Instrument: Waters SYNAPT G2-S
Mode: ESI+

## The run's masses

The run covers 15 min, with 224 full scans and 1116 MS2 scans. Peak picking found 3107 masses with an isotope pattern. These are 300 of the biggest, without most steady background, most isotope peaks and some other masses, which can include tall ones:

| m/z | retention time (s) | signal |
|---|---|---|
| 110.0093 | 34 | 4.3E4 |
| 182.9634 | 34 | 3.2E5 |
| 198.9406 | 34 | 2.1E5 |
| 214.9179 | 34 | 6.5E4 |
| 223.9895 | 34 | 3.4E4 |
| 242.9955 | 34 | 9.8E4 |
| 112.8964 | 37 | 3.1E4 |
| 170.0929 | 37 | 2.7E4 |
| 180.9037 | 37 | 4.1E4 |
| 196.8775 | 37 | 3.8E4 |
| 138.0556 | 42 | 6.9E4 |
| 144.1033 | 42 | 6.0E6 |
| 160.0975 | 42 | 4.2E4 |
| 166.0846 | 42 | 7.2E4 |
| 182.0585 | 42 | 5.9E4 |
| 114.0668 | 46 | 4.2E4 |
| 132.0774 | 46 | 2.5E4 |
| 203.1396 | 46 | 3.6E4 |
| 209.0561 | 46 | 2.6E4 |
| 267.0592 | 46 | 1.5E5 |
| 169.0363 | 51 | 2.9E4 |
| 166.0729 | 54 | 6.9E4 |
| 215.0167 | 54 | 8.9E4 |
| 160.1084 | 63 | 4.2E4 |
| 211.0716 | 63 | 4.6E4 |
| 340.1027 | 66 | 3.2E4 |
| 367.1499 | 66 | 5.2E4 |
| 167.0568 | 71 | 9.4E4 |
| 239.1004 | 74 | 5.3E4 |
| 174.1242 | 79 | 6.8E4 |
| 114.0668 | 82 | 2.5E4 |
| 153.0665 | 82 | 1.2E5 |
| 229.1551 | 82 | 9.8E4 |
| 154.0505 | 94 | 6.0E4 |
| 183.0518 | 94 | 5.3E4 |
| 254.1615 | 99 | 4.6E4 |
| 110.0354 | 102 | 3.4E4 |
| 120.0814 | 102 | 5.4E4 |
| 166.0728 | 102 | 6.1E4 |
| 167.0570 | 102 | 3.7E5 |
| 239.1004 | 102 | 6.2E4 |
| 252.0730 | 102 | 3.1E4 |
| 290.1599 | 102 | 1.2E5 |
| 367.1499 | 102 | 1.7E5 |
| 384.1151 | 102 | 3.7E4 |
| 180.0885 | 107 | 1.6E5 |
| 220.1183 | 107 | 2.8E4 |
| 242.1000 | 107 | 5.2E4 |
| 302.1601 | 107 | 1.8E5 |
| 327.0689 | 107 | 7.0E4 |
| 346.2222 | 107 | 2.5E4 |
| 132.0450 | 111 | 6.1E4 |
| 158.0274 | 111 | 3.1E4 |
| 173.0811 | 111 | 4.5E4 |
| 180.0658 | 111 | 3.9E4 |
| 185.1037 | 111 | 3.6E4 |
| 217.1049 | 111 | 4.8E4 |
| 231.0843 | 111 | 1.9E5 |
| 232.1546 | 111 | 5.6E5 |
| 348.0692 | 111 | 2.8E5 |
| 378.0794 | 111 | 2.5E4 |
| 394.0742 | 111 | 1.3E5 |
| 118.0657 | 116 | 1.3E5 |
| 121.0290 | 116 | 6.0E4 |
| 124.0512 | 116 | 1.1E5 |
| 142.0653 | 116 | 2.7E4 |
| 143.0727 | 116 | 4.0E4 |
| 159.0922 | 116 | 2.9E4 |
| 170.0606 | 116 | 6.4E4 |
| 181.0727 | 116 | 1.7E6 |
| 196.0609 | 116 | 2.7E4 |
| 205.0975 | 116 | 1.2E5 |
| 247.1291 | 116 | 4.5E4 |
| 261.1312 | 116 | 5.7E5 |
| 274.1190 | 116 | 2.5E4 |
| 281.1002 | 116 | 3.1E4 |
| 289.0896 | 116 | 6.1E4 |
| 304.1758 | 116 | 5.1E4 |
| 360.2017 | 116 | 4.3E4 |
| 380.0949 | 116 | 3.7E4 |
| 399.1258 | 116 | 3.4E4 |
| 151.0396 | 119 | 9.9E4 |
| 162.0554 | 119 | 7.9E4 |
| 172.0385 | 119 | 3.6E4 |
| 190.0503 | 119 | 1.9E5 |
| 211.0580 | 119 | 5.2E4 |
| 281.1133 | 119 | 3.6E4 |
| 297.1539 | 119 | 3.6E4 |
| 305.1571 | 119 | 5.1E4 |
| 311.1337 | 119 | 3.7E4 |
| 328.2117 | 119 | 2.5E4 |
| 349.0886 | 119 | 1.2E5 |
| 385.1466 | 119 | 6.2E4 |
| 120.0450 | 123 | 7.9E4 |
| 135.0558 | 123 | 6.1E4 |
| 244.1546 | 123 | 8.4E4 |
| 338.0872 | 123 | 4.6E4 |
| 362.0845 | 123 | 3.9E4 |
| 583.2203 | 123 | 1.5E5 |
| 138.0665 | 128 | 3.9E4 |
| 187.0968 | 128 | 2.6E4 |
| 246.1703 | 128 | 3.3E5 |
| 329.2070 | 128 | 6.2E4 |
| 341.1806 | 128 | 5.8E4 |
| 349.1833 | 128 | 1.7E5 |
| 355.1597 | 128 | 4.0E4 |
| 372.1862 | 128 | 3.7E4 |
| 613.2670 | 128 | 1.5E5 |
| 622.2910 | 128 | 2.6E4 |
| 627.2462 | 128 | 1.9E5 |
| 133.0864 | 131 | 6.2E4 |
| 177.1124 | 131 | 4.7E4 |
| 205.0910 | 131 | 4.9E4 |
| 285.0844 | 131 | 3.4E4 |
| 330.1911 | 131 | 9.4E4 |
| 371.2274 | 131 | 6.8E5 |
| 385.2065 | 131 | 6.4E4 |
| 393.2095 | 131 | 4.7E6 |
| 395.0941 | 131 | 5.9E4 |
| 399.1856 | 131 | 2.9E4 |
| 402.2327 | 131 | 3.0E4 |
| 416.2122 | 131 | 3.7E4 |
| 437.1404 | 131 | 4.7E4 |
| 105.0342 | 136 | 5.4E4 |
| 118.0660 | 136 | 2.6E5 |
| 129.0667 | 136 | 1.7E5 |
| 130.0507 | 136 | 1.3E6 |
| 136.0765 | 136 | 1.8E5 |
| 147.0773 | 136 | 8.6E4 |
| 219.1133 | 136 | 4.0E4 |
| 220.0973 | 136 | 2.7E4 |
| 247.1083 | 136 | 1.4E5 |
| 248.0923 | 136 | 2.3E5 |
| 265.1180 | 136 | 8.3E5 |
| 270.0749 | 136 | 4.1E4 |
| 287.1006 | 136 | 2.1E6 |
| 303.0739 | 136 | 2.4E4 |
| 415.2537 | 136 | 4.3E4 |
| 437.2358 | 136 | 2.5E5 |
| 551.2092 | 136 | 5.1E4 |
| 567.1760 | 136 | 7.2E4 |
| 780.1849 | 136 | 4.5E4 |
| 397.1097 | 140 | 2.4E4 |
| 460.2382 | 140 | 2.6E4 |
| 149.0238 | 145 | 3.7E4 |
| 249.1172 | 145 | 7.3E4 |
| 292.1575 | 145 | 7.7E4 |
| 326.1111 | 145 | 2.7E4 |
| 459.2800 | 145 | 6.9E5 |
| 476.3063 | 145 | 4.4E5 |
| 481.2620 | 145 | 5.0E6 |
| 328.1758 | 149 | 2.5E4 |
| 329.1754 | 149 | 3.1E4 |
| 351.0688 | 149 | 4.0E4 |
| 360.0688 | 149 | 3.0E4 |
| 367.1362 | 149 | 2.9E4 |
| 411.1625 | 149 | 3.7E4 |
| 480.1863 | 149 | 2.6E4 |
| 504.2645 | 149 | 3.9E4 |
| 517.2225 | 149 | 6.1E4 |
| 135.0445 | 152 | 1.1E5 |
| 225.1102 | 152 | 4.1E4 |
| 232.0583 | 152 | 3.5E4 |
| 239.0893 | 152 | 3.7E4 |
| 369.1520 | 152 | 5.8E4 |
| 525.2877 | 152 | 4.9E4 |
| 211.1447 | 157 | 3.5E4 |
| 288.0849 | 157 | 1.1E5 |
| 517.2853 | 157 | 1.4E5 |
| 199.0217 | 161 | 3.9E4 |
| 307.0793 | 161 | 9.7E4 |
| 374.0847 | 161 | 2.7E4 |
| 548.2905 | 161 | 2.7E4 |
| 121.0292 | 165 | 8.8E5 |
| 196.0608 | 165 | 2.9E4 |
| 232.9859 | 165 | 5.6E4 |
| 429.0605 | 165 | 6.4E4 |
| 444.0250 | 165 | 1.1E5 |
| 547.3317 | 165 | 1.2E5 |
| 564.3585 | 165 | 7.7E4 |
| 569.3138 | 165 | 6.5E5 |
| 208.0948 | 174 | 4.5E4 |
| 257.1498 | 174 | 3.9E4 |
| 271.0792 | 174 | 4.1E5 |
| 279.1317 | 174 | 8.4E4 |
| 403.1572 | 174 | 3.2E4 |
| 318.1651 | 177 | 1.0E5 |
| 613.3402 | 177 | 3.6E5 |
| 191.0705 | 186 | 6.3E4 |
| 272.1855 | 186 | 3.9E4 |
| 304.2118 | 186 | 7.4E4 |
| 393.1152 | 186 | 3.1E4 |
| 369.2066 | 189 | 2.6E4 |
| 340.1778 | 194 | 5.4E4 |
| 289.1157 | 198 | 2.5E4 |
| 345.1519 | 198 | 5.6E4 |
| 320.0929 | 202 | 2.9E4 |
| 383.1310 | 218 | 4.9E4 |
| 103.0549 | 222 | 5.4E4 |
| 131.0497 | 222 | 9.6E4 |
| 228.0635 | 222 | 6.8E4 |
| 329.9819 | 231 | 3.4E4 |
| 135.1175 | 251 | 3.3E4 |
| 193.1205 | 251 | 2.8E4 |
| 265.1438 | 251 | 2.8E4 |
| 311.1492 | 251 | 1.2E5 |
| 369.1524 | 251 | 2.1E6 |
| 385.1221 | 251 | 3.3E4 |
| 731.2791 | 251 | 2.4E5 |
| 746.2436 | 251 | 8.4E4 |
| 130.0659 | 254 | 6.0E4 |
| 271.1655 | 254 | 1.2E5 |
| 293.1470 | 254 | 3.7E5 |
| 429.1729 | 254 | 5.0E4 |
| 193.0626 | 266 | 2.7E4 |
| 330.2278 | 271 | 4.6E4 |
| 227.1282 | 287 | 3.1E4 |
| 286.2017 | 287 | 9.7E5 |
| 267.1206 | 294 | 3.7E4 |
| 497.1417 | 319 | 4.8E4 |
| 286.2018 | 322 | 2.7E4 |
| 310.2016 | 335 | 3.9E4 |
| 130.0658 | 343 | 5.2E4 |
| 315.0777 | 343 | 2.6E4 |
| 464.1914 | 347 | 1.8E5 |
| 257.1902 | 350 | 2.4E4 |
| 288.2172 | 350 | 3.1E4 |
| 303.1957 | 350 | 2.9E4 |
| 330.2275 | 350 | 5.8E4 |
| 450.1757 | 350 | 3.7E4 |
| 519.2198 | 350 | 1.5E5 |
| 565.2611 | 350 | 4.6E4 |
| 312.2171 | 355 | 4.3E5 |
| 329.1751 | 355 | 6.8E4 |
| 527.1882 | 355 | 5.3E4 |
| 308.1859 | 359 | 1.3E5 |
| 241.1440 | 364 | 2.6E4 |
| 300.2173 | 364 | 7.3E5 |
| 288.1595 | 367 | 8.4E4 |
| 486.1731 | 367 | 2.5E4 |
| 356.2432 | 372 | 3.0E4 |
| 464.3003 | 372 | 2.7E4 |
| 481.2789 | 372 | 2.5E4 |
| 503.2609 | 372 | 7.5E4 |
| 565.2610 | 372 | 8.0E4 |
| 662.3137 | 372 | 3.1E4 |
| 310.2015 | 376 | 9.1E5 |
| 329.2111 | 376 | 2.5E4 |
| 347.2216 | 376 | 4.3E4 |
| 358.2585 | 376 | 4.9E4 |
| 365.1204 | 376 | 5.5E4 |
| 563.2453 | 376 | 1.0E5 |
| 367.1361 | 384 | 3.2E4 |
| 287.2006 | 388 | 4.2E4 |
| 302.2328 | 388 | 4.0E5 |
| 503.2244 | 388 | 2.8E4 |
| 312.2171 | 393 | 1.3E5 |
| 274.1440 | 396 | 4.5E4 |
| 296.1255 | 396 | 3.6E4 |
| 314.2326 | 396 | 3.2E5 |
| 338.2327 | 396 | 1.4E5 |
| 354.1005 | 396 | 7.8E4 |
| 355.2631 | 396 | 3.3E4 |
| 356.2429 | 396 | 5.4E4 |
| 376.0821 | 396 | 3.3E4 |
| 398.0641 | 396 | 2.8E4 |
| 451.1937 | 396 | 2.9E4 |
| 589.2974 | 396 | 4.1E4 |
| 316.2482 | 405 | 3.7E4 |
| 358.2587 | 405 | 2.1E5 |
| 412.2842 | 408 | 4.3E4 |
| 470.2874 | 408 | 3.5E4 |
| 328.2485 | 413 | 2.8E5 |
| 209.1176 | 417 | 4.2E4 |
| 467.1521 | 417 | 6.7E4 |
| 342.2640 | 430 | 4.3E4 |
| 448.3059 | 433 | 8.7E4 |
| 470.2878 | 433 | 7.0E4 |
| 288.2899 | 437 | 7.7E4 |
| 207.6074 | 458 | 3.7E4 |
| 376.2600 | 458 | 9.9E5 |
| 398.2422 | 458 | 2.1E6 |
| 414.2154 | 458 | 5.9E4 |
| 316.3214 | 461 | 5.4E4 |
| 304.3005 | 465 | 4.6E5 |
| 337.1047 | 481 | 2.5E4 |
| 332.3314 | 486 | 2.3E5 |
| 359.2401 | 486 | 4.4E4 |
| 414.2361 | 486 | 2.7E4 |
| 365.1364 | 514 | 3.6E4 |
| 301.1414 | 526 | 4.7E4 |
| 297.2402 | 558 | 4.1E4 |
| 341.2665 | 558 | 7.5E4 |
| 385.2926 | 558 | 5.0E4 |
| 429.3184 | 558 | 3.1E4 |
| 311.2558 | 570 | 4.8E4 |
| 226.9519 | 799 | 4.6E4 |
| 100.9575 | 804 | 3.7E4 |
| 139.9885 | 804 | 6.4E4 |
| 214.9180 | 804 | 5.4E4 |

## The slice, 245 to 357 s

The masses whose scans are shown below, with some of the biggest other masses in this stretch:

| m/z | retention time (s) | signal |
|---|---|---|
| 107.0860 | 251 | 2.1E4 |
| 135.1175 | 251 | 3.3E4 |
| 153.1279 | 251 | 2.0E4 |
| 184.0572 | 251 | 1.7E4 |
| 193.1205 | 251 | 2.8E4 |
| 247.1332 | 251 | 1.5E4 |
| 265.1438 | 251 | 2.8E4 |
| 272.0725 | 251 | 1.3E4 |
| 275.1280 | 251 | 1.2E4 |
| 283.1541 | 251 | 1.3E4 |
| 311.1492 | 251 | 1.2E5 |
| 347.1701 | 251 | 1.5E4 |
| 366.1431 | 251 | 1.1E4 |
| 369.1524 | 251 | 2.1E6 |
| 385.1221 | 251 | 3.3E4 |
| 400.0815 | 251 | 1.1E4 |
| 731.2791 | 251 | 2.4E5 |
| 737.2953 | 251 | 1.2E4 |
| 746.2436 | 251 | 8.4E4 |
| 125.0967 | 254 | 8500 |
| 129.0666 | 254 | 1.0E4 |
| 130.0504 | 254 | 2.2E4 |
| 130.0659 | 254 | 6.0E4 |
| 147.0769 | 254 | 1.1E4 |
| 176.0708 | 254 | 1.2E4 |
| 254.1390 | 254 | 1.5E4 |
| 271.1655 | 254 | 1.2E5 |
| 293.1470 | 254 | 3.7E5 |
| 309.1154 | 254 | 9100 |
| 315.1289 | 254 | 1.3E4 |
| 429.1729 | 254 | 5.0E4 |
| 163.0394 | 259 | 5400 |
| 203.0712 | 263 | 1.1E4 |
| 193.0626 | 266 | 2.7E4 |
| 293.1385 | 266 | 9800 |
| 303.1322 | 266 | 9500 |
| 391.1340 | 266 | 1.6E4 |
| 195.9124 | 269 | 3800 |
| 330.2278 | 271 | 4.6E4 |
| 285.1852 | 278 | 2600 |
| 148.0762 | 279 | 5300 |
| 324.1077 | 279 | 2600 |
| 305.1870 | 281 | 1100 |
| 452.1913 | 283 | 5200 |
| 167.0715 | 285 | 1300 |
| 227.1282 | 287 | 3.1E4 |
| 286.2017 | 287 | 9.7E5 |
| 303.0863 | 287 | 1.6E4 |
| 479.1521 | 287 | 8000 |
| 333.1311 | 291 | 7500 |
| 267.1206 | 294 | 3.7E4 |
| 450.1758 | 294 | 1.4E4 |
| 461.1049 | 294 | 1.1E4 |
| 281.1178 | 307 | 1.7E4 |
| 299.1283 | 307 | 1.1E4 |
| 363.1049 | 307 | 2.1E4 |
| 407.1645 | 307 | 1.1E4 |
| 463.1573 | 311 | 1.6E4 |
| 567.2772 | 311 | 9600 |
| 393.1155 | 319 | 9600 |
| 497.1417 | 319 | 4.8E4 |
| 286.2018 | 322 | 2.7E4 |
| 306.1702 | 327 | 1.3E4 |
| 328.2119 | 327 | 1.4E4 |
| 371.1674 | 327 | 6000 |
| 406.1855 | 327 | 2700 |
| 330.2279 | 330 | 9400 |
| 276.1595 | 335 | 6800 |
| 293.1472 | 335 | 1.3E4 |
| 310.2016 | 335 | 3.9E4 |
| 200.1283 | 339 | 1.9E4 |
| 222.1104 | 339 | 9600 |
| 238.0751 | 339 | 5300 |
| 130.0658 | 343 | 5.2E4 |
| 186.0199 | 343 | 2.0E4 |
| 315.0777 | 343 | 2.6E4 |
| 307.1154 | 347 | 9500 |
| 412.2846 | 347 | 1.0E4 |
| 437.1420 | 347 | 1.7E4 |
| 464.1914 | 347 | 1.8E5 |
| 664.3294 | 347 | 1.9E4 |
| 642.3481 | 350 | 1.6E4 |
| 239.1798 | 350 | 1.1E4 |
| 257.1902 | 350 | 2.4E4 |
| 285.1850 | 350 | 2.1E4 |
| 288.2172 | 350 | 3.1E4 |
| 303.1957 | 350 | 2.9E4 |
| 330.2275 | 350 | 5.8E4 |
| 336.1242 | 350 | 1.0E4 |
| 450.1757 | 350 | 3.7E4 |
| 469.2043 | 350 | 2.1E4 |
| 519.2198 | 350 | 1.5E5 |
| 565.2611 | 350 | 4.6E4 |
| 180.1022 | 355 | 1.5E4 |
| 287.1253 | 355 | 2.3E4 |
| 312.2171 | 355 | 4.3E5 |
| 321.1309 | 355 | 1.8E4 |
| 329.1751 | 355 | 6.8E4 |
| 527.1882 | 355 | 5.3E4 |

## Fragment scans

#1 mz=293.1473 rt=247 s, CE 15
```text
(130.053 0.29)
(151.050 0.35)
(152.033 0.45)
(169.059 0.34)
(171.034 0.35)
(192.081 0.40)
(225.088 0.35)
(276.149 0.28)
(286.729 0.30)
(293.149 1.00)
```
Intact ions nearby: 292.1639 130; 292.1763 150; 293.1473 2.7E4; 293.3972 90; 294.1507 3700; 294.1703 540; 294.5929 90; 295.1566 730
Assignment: Best ion formula, uncertain: C13H22N2NaO4+. This ion alone may not settle the call. Some main peaks are unassigned, so the spectrum may be mixed.

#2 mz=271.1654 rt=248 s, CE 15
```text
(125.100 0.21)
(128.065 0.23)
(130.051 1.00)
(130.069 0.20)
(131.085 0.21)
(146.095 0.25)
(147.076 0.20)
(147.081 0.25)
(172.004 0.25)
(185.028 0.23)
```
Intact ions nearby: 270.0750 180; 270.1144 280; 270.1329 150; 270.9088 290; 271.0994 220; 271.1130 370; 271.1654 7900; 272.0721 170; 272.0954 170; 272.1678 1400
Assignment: Elutes with scan 1, and the two masses fit one molecule, C13H22N2O4, as [M+Na]+ there and [M+H]+ here. So this ion is probably C13H23N2O4+.
Peak formulas, by exact mass: 130.051 C5H8NO3+; 131.085 C10H11+; 147.076 C5H11N2O3+; 147.081 C10H11O+

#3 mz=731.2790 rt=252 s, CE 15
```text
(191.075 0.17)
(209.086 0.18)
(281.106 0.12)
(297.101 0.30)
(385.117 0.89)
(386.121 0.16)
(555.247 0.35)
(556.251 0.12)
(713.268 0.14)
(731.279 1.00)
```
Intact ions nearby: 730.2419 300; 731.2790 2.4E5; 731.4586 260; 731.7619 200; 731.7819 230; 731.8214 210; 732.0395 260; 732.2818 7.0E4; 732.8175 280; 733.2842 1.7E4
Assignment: Precursor loses H2O to 713.268, C6H8O6 to 555.247. No formula scored well. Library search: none.

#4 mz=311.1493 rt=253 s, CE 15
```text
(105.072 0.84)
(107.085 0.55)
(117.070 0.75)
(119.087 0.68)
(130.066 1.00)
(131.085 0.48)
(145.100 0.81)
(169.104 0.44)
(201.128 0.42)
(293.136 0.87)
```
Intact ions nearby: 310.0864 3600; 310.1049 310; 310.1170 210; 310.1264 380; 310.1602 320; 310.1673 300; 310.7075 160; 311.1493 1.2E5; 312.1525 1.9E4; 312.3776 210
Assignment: Composition C16H23O6+; not identified further. Some main peaks are unassigned, so the spectrum may be mixed.

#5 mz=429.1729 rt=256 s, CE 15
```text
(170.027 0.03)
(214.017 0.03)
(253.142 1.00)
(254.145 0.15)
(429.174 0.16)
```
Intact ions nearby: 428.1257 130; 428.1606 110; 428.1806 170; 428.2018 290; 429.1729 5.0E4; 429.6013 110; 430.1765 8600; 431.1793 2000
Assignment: C18H30NaO10+; most likely C18H30O10 as [M+Na]+. No structure assigned. A better scan would help confirm this. Confidence 0.70.
Peak formulas, by exact mass: 253.142 C12H22NaO4+; 429.174 precursor

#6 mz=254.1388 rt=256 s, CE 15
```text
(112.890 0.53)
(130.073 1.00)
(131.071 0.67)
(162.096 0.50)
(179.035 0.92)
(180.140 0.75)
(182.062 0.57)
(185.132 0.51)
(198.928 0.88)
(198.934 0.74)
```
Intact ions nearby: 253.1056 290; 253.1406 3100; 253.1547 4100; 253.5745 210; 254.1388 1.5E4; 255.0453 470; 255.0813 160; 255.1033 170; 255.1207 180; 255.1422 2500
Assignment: Best ion formula, uncertain: C13H20NO4+. This ion alone may not settle the call. Some main peaks are unassigned, so the spectrum may be mixed.

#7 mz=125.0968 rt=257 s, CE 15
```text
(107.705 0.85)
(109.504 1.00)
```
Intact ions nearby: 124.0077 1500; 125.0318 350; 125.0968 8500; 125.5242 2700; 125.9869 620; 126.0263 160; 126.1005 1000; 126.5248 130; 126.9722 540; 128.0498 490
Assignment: Best ion formula, uncertain: C8H13O+. May be an in-source fragment. Some main peaks are unassigned, so the spectrum may be mixed.

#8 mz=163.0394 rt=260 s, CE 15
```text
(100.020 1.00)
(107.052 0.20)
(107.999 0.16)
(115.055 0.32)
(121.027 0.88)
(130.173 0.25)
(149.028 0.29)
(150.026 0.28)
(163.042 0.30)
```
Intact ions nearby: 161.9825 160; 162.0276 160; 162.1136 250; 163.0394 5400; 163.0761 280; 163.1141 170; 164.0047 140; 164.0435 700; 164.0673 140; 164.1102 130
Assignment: Best ion formula, uncertain: C9H7O3+. A better scan would help confirm this. Some main peaks are unassigned, so the spectrum may be mixed.

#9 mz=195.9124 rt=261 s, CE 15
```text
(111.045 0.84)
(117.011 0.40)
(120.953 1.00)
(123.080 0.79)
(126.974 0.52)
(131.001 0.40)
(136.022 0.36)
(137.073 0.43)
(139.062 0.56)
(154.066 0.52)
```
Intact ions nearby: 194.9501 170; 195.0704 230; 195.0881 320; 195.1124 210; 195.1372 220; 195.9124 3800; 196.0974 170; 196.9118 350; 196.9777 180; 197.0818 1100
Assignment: No formula scored well. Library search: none.

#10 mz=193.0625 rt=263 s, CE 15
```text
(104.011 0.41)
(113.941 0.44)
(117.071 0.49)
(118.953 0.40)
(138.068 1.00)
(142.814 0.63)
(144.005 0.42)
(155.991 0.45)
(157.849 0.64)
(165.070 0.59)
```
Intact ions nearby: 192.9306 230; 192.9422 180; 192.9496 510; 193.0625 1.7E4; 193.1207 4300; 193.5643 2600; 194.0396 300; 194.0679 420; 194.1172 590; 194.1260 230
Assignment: No formula scored well. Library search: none.

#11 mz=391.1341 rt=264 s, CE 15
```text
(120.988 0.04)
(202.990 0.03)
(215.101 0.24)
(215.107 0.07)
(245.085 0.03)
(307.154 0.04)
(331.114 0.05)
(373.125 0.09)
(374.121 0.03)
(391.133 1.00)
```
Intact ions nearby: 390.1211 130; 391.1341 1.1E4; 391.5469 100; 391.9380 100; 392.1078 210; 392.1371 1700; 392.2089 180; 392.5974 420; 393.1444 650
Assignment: Precursor loses H2O to 373.125, C2H4O2 to 331.114, C6H8O6 to 215.101. No formula scored well. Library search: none.

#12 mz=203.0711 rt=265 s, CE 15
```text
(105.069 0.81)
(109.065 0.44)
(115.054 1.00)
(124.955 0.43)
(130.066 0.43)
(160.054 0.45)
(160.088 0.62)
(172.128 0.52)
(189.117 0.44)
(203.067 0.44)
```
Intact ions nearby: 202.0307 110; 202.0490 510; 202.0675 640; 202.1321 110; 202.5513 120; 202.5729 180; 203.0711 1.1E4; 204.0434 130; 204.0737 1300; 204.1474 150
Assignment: Best ion formula, uncertain: C12H11O3+. A better scan would help confirm this. Some main peaks are unassigned, so the spectrum may be mixed.

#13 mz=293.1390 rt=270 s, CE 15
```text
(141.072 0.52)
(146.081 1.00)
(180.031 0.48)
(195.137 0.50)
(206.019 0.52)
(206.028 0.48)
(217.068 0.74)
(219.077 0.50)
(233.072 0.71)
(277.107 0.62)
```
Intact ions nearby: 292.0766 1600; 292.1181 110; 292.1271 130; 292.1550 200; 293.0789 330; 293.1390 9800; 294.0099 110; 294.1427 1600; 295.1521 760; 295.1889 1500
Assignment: Low-mass fragments fit 146.081 C6H12NO3+. No formula scored well. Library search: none.

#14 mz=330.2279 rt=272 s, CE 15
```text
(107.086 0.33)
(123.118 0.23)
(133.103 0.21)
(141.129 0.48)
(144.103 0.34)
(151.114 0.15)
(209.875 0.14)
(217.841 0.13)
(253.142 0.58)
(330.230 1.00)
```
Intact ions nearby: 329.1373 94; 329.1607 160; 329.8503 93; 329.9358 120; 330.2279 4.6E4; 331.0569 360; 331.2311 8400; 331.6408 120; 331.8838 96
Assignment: Best ion formula, uncertain: C17H32NO5+.

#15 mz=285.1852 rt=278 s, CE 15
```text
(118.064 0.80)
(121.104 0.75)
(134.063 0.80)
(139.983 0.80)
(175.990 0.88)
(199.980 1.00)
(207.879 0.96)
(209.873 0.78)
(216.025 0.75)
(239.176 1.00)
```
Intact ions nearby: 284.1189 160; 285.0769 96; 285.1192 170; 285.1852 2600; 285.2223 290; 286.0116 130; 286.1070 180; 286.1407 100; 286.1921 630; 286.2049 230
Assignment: Composition C19H25O2+; not identified further. A better scan would help confirm this. Some main peaks are unassigned, so the spectrum may be mixed.

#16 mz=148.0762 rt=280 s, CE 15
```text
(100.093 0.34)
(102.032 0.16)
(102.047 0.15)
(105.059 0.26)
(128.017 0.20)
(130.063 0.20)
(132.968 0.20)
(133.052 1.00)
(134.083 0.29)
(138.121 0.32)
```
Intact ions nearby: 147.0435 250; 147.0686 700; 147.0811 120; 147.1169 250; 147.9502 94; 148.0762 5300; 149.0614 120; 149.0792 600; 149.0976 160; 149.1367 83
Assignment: Best ion formula, uncertain: C9H10NO+. Some main peaks are unassigned, so the spectrum may be mixed.

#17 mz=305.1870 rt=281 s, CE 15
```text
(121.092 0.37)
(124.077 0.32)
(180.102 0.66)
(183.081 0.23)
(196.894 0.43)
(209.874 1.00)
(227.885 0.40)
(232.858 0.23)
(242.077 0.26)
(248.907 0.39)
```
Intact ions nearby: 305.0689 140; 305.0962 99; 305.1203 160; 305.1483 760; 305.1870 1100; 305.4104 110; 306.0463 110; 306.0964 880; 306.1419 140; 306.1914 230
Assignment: No formula scored well. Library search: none. The spectrum may be mixed.

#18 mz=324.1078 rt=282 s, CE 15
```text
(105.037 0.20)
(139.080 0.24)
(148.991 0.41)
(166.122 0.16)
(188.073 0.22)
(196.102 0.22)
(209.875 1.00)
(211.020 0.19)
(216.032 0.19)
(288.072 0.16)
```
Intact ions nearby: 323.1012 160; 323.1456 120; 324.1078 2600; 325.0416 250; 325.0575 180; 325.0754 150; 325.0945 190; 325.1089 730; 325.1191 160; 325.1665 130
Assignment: No formula scored well. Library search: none.

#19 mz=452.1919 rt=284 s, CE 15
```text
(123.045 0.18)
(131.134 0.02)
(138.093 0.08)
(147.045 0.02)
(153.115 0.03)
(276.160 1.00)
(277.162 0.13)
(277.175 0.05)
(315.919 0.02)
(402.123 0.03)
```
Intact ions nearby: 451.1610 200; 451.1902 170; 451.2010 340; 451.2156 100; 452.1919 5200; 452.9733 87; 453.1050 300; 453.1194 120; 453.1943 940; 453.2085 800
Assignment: C22H30NO9+; most likely C22H29NO9 as [M+H]+. No structure assigned. Confidence 0.89. Likely class: Organooxygen compounds.
Peak formulas, by exact mass: 123.045 C7H7O2+; 276.160 C16H22NO3+
Possible structures for C22H29NO9 [M+H]+ (probability): O=C(O)C1OC(Oc2cc(CCC=CC(=O)N3CCCCC3)ccc2O)C(O)C(O)C1O (in silico), p=0.08; O=C(O)C1OC(Oc2ccc(CCC=CC(=O)N3CCCCC3)cc2O)C(O)C(O)C1O (in silico), p=0.03; other, p=0.89

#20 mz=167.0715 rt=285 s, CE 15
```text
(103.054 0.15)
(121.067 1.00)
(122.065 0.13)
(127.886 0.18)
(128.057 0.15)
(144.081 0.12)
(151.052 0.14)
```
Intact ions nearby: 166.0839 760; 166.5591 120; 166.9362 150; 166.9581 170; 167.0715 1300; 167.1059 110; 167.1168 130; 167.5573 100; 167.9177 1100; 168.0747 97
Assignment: Composition C9H11O3+; not identified further. A better scan would help confirm this. The spectrum may be mixed.

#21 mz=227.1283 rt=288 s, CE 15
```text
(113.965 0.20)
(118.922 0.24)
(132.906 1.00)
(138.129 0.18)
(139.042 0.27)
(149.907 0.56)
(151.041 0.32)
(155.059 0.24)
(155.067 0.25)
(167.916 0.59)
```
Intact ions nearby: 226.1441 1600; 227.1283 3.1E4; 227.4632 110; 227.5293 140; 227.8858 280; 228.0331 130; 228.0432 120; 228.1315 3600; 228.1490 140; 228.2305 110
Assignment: Best ion formula, uncertain: C12H19O4+. A better scan would help confirm this. Some main peaks are unassigned, so the spectrum may be mixed.

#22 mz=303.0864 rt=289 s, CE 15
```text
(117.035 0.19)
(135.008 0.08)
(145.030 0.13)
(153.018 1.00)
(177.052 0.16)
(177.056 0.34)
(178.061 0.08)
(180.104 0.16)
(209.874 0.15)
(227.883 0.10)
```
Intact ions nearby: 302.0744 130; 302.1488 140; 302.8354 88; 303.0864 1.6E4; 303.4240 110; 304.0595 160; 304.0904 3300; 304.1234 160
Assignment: Composition C16H15O6+; not identified further. Confidence 1.00.
Peak formulas, by exact mass: 117.035 C8H5O+; 145.030 C9H5O2+; 153.018 C7H5O4+
Possible structures for C16H14O6 [M+H]+ (probability): COc1ccc(C=CC(=O)c2c(O)cc(O)cc2O)cc1O, p=0.08; homoeriodictyol chalcone, COc1cc(C=CC(=O)c2c(O)cc(O)cc2O)ccc1O, p=0.08; other, p=0.84

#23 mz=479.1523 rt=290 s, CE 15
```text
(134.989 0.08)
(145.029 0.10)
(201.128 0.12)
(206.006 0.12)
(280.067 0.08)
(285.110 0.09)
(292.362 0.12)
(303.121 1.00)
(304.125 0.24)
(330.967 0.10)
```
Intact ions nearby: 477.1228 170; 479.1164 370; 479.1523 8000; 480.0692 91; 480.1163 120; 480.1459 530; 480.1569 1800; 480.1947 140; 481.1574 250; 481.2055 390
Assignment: Precursor loses C6H8O6 to 303.121. No formula scored well. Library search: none.

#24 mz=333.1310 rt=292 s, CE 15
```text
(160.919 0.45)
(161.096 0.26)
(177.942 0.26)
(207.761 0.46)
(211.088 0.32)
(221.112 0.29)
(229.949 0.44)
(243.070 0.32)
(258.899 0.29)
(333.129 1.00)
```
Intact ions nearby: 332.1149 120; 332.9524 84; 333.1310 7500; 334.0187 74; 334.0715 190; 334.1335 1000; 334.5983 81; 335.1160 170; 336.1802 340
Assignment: Composition C16H22NaO6+; not identified further. This ion alone may not settle the call. Some main peaks are unassigned, so the spectrum may be mixed.

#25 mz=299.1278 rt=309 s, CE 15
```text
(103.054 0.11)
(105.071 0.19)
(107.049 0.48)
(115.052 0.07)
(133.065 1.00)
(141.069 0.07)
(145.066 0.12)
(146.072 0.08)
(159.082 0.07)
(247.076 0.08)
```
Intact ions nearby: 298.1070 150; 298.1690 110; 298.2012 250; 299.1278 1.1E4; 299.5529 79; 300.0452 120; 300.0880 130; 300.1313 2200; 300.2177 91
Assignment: Tentative: Enterolactone (C18H18O4, [M+H]+), O=C1OCC(Cc2cccc(O)c2)C1Cc1cccc(O)c1, or a close isomer. Compound class: Lignans, neolignans and related compounds / Furanoid lignans.
Peak formulas, by exact mass: 105.071 C8H9+; 107.049 C7H7O+; 133.065 C9H9O+; 141.069 C11H9+; 145.066 C10H9O+; 159.082 C11H11O+; 247.076 C17H11O2+

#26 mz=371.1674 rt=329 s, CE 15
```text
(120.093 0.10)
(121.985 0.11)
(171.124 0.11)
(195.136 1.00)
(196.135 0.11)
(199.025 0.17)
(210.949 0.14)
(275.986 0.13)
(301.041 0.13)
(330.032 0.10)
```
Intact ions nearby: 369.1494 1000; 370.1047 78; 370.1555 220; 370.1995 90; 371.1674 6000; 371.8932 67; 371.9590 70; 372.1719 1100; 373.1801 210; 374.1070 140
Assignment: Best ion formula, uncertain: C16H28NaO8+. Confidence 0.58.
Peak formulas, by exact mass: 195.136 C10H20NaO2+; 199.025 C8H7O6+

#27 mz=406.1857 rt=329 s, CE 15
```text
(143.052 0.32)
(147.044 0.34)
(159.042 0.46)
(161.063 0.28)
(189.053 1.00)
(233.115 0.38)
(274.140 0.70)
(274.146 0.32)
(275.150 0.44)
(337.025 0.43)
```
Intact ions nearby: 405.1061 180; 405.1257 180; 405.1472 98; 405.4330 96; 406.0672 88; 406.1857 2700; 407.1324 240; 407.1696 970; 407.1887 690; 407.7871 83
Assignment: Best ion formula, uncertain: C21H28NO7+. Some main peaks are unassigned, so the spectrum may be mixed.

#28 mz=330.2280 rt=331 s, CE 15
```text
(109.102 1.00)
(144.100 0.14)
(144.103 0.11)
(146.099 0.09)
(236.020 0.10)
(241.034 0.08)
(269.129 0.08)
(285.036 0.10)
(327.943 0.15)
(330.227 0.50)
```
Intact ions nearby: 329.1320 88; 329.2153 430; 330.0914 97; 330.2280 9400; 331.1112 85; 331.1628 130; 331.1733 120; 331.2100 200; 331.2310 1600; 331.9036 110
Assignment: Best ion formula, uncertain: C17H32NO5+. Confidence 0.58.
Peak formulas, by exact mass: 109.102 C8H13+; 144.103 C7H14NO2+; 330.227 precursor

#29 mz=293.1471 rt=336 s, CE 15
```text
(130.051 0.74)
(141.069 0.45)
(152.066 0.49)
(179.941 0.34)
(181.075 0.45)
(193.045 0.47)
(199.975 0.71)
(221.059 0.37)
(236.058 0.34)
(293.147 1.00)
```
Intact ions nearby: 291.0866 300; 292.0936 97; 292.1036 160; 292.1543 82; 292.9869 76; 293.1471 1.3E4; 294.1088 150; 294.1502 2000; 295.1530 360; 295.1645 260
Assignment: Composition C13H22N2NaO4+; not identified further. A better scan would help confirm this. Some main peaks are unassigned, so the spectrum may be mixed.

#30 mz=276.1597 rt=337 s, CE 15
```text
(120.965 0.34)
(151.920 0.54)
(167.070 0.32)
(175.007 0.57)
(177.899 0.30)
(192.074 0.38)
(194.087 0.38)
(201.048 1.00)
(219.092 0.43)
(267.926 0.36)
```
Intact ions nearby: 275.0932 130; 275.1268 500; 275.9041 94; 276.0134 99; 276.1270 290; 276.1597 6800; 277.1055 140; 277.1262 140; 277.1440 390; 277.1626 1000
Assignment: Composition C16H22NO3+; not identified further. A better scan would help confirm this. Some main peaks are unassigned, so the spectrum may be mixed.

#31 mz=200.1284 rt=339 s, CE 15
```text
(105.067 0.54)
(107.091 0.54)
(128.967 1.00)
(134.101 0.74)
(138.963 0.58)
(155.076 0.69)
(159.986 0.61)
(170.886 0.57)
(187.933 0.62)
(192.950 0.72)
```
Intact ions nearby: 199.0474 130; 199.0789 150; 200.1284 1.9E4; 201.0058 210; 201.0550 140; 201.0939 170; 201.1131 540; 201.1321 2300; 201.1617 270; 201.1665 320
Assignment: Best ion formula, uncertain: C10H18NO3+. Some main peaks are unassigned, so the spectrum may be mixed.

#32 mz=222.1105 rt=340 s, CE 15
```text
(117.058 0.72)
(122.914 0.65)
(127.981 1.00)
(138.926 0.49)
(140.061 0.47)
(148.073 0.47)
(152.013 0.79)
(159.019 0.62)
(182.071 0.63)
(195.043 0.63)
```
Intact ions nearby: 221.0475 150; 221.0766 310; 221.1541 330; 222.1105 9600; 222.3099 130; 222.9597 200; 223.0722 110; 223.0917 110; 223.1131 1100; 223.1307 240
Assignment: Best ion formula, uncertain: C10H17NNaO3+. This ion alone may not settle the call. Some main peaks are unassigned, so the spectrum may be mixed.

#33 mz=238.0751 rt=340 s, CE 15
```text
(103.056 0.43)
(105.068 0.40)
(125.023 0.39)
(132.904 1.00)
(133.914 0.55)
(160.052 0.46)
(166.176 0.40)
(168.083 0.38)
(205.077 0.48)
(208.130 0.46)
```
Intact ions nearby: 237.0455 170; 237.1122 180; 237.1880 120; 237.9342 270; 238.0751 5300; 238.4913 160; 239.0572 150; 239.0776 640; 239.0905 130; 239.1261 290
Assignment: No formula scored well. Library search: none.

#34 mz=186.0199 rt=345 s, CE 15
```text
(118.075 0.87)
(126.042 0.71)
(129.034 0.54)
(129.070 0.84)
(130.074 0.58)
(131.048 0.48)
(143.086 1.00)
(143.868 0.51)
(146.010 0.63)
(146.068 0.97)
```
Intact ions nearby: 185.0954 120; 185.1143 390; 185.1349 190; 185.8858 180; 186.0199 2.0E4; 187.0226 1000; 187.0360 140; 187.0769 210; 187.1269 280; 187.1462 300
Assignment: Best ion formula, uncertain: C10H4NO3+. May be an in-source fragment. Some main peaks are unassigned, so the spectrum may be mixed.

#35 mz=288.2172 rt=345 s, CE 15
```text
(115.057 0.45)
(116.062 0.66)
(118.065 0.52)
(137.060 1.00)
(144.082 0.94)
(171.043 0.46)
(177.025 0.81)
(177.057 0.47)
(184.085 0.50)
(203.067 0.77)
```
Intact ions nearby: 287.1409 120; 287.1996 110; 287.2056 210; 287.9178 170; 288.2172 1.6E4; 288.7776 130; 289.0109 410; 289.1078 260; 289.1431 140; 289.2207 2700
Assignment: Best ion formula, uncertain: C15H30NO4+. A better scan would help confirm this. Some main peaks are unassigned, so the spectrum may be mixed.

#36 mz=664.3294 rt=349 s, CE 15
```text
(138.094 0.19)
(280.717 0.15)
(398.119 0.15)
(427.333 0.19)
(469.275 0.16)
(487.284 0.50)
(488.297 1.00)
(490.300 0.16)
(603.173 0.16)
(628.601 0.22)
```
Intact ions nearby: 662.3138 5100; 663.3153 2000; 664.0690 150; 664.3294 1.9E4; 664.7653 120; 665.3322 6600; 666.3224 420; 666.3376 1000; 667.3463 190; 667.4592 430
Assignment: Best ion formula, uncertain: C32H51NNaO12+. A better scan would help confirm this. Confidence 0.78.
Peak formulas, by exact mass: 488.297 C26H43NNaO6+
Possible structures for C32H51NO12 [M+Na]+ (probability): CC(CCC(=O)NCC(=O)O)C1CCC2C3C(O)CC4CC(OC5OC(C(=O)O)C(O)C(O)C5O)CCC4(C)C3CC(O)C12C, p=0.22; other, p=0.78

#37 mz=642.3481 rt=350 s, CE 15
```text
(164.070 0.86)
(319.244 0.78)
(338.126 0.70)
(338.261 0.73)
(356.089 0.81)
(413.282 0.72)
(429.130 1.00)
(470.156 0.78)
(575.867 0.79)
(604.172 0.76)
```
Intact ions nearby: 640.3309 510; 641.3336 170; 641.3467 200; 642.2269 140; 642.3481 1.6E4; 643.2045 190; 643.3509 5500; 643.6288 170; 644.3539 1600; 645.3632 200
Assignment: Tentatively CC(CCC(=O)NCC(=O)O)C1CCC2C3C(O)CC4CC(OC5OC(C(=O)O)C(O)C(O)C5O)CCC4(C)C3CC(O)C12C or a related isomer (C32H51NO12, [M+H]+). Confidence 0.52. Likely class: Steroids and steroid derivatives. A better scan would help confirm this.
Peak formulas, by exact mass: 164.070 C9H10NO2+; 319.244 C24H31+; 338.126 C16H20NO7+; 413.282 C30H37O+
Possible structures for C32H51NO12 [M+H]+ (probability): CC(CCC(=O)NCC(=O)O)C1CCC2C3C(O)CC4CC(OC5OC(C(=O)O)C(O)C(O)C5O)CCC4(C)C3CC(O)C12C, p=0.37; CC(CCC(=O)NCC(=O)O)C1CCC2C3C(O)CC4CC(O)CCC4(C)C3CC(OC3OC(C(=O)O)C(O)C(O)C3O)C12C (in silico), p=0.04; CC(CCC(=O)NCC(=O)O)C1CCC2C3CCC4CC(OC5OC(C(=O)O)C(O)C(O)C5O)CC(O)C4(C)C3CC(O)C12C, p=0.04; other, p=0.55

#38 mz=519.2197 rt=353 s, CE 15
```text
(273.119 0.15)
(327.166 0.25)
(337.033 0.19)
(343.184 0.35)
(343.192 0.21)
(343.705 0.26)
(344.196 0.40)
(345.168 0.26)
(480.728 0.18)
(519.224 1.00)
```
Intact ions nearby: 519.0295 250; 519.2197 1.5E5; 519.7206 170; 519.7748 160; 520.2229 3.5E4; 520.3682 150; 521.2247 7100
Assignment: Composition C25H36NaO10+; not identified further. A better scan would help confirm this.

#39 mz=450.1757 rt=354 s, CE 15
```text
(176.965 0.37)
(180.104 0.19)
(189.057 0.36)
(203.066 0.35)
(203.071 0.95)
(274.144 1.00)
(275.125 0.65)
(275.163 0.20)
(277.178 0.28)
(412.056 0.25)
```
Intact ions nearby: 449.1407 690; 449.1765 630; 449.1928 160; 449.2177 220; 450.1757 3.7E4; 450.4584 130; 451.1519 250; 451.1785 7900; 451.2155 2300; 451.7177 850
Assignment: Composition C22H28NO9+; not identified further. A better scan would help confirm this. Confidence 0.90.
Peak formulas, by exact mass: 176.965 C4HO8+; 180.104 C10H14NO2+; 203.071 C12H11O3+; 274.144 C16H20NO3+; 275.163 C17H23O3+; 277.178 C17H25O3+

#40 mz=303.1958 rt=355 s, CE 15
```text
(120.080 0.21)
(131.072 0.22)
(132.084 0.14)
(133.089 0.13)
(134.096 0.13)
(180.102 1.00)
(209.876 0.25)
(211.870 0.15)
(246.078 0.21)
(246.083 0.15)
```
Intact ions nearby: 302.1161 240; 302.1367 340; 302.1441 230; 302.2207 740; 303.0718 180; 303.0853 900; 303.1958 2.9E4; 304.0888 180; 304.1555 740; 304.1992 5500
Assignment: No formula scored well. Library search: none.

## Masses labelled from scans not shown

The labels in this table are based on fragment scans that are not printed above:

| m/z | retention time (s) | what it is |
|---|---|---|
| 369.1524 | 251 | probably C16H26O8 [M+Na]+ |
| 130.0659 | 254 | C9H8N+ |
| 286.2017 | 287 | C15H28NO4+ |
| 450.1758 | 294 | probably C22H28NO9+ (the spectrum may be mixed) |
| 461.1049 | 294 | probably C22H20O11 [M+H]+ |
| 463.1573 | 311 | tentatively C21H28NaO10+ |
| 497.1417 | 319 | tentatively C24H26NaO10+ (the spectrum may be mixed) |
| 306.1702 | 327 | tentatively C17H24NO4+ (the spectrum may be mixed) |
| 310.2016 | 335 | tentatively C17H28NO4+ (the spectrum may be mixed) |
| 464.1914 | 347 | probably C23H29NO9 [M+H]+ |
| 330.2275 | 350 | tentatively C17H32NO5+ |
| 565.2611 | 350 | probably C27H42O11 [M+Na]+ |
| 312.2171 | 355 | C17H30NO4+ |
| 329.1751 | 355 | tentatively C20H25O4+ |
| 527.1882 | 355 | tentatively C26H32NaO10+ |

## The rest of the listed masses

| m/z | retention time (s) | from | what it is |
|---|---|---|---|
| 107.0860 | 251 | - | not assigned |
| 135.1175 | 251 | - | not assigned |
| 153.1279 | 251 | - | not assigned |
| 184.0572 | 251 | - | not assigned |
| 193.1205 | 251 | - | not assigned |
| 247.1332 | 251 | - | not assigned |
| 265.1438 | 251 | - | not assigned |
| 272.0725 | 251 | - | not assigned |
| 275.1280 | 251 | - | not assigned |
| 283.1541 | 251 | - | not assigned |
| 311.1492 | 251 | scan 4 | probably C16H23O6+ (the spectrum may be mixed) |
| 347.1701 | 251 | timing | probably [M+H]+ of the molecule that gives 369.1524 (C16H26O8) |
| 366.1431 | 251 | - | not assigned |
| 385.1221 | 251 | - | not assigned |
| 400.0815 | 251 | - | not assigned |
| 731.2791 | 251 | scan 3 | not assigned |
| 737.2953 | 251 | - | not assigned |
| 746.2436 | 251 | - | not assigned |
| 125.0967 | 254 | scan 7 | tentatively C8H13O+ (the spectrum may be mixed) |
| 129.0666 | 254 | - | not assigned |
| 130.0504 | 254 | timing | probably an in-source fragment of the molecule that gives 271.1655 (C13H22N2O4) |
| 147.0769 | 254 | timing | probably an in-source fragment of the molecule that gives 271.1655 (C13H22N2O4) |
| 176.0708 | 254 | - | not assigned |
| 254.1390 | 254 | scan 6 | tentatively C13H20NO4+ (the spectrum may be mixed) |
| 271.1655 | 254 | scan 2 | probably C13H22N2O4 [M+H]+ |
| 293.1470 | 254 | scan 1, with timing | probably [M+Na]+ of the molecule that gives 271.1655 (C13H22N2O4) |
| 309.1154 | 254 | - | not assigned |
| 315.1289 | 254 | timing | probably [M+2Na-H]+ of the molecule that gives 271.1655 (C13H22N2O4) |
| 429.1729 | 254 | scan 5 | probably C18H30O10 [M+Na]+ |
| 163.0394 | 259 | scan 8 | tentatively C9H7O3+ (the spectrum may be mixed) |
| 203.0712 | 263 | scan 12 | tentatively C12H11O3+ (the spectrum may be mixed) |
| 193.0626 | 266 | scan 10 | not assigned |
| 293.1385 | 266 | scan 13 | not assigned |
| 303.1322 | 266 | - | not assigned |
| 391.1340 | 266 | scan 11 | not assigned |
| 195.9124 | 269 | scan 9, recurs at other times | not assigned (perhaps background, or a peak's tail) |
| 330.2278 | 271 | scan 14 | tentatively C17H32NO5+ |
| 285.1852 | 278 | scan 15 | probably C19H25O2+ (the spectrum may be mixed) |
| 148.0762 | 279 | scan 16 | tentatively C9H10NO+ (the spectrum may be mixed) |
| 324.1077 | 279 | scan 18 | not assigned |
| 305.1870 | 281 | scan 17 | not assigned |
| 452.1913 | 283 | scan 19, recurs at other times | probably C22H29NO9 [M+H]+ (perhaps background, or a peak's tail) |
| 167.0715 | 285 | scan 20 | probably C9H11O3+ (the spectrum may be mixed) |
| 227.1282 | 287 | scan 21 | tentatively C12H19O4+ (the spectrum may be mixed) |
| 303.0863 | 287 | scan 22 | C16H15O6+ |
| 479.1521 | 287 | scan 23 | not assigned |
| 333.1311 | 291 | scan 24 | probably C16H22NaO6+ (the spectrum may be mixed) |
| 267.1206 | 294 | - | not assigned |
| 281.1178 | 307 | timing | probably [M+H-H2O]+ of the molecule that gives 299.1283 (tentatively Enterolactone or an isomer) |
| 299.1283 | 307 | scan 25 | tentatively Enterolactone or an isomer, C18H18O4 [M+H]+ |
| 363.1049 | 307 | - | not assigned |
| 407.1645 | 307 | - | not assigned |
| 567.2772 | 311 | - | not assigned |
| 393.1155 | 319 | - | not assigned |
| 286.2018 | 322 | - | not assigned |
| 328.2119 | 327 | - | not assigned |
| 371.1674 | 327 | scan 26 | tentatively C16H28NaO8+ |
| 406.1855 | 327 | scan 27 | tentatively C21H28NO7+ (the spectrum may be mixed) |
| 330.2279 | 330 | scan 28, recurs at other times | tentatively C17H32NO5+ (perhaps background, or a peak's tail) |
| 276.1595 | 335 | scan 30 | probably C16H22NO3+ (the spectrum may be mixed) |
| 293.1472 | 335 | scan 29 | probably C13H22N2NaO4+ (the spectrum may be mixed) |
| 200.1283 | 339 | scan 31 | tentatively C10H18NO3+ (the spectrum may be mixed) |
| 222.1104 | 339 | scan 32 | tentatively C10H17NNaO3+ (the spectrum may be mixed) |
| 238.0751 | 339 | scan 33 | not assigned |
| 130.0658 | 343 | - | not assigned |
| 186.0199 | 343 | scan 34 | tentatively C10H4NO3+ (the spectrum may be mixed) |
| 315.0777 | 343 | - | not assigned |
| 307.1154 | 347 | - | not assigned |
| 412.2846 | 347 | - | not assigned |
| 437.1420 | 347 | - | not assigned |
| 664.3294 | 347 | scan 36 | tentatively C32H51NNaO12+ |
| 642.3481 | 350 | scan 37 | tentatively CC(CCC(=O)NCC(=O)O)C1CCC2C3C(O)CC4CC(OC5OC(C(=O)O)C(O)C(O)C5O)CCC4(C)C3CC(O)C12C or an isomer, C32H51NO12 [M+H]+ |
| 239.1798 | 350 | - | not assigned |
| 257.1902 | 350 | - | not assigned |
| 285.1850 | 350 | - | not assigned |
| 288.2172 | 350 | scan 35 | tentatively C15H30NO4+ (the spectrum may be mixed) |
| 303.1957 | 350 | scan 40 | not assigned |
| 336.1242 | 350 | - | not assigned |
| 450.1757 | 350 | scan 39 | probably C22H28NO9+ |
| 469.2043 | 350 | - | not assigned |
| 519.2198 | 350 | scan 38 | probably C25H36NaO10+ |
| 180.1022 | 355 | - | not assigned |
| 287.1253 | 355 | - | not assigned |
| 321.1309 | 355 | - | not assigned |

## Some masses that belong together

- At 251 s, 2 masses probably come from one molecule, C16H26O8: 369.1524 [M+Na]+ and 347.1701 [M+H]+.
- At 254 s, 5 masses probably come from one molecule, C13H22N2O4: 271.1655 [M+H]+, 293.1470 [M+Na]+, 315.1289 [M+2Na-H]+, 130.0504 fragment and 147.0769 fragment.
- At 307 s, 2 masses probably come from one molecule, tentatively Enterolactone or an isomer (C18H18O4): 299.1283 [M+H]+ and 281.1178 [M+H-H2O]+.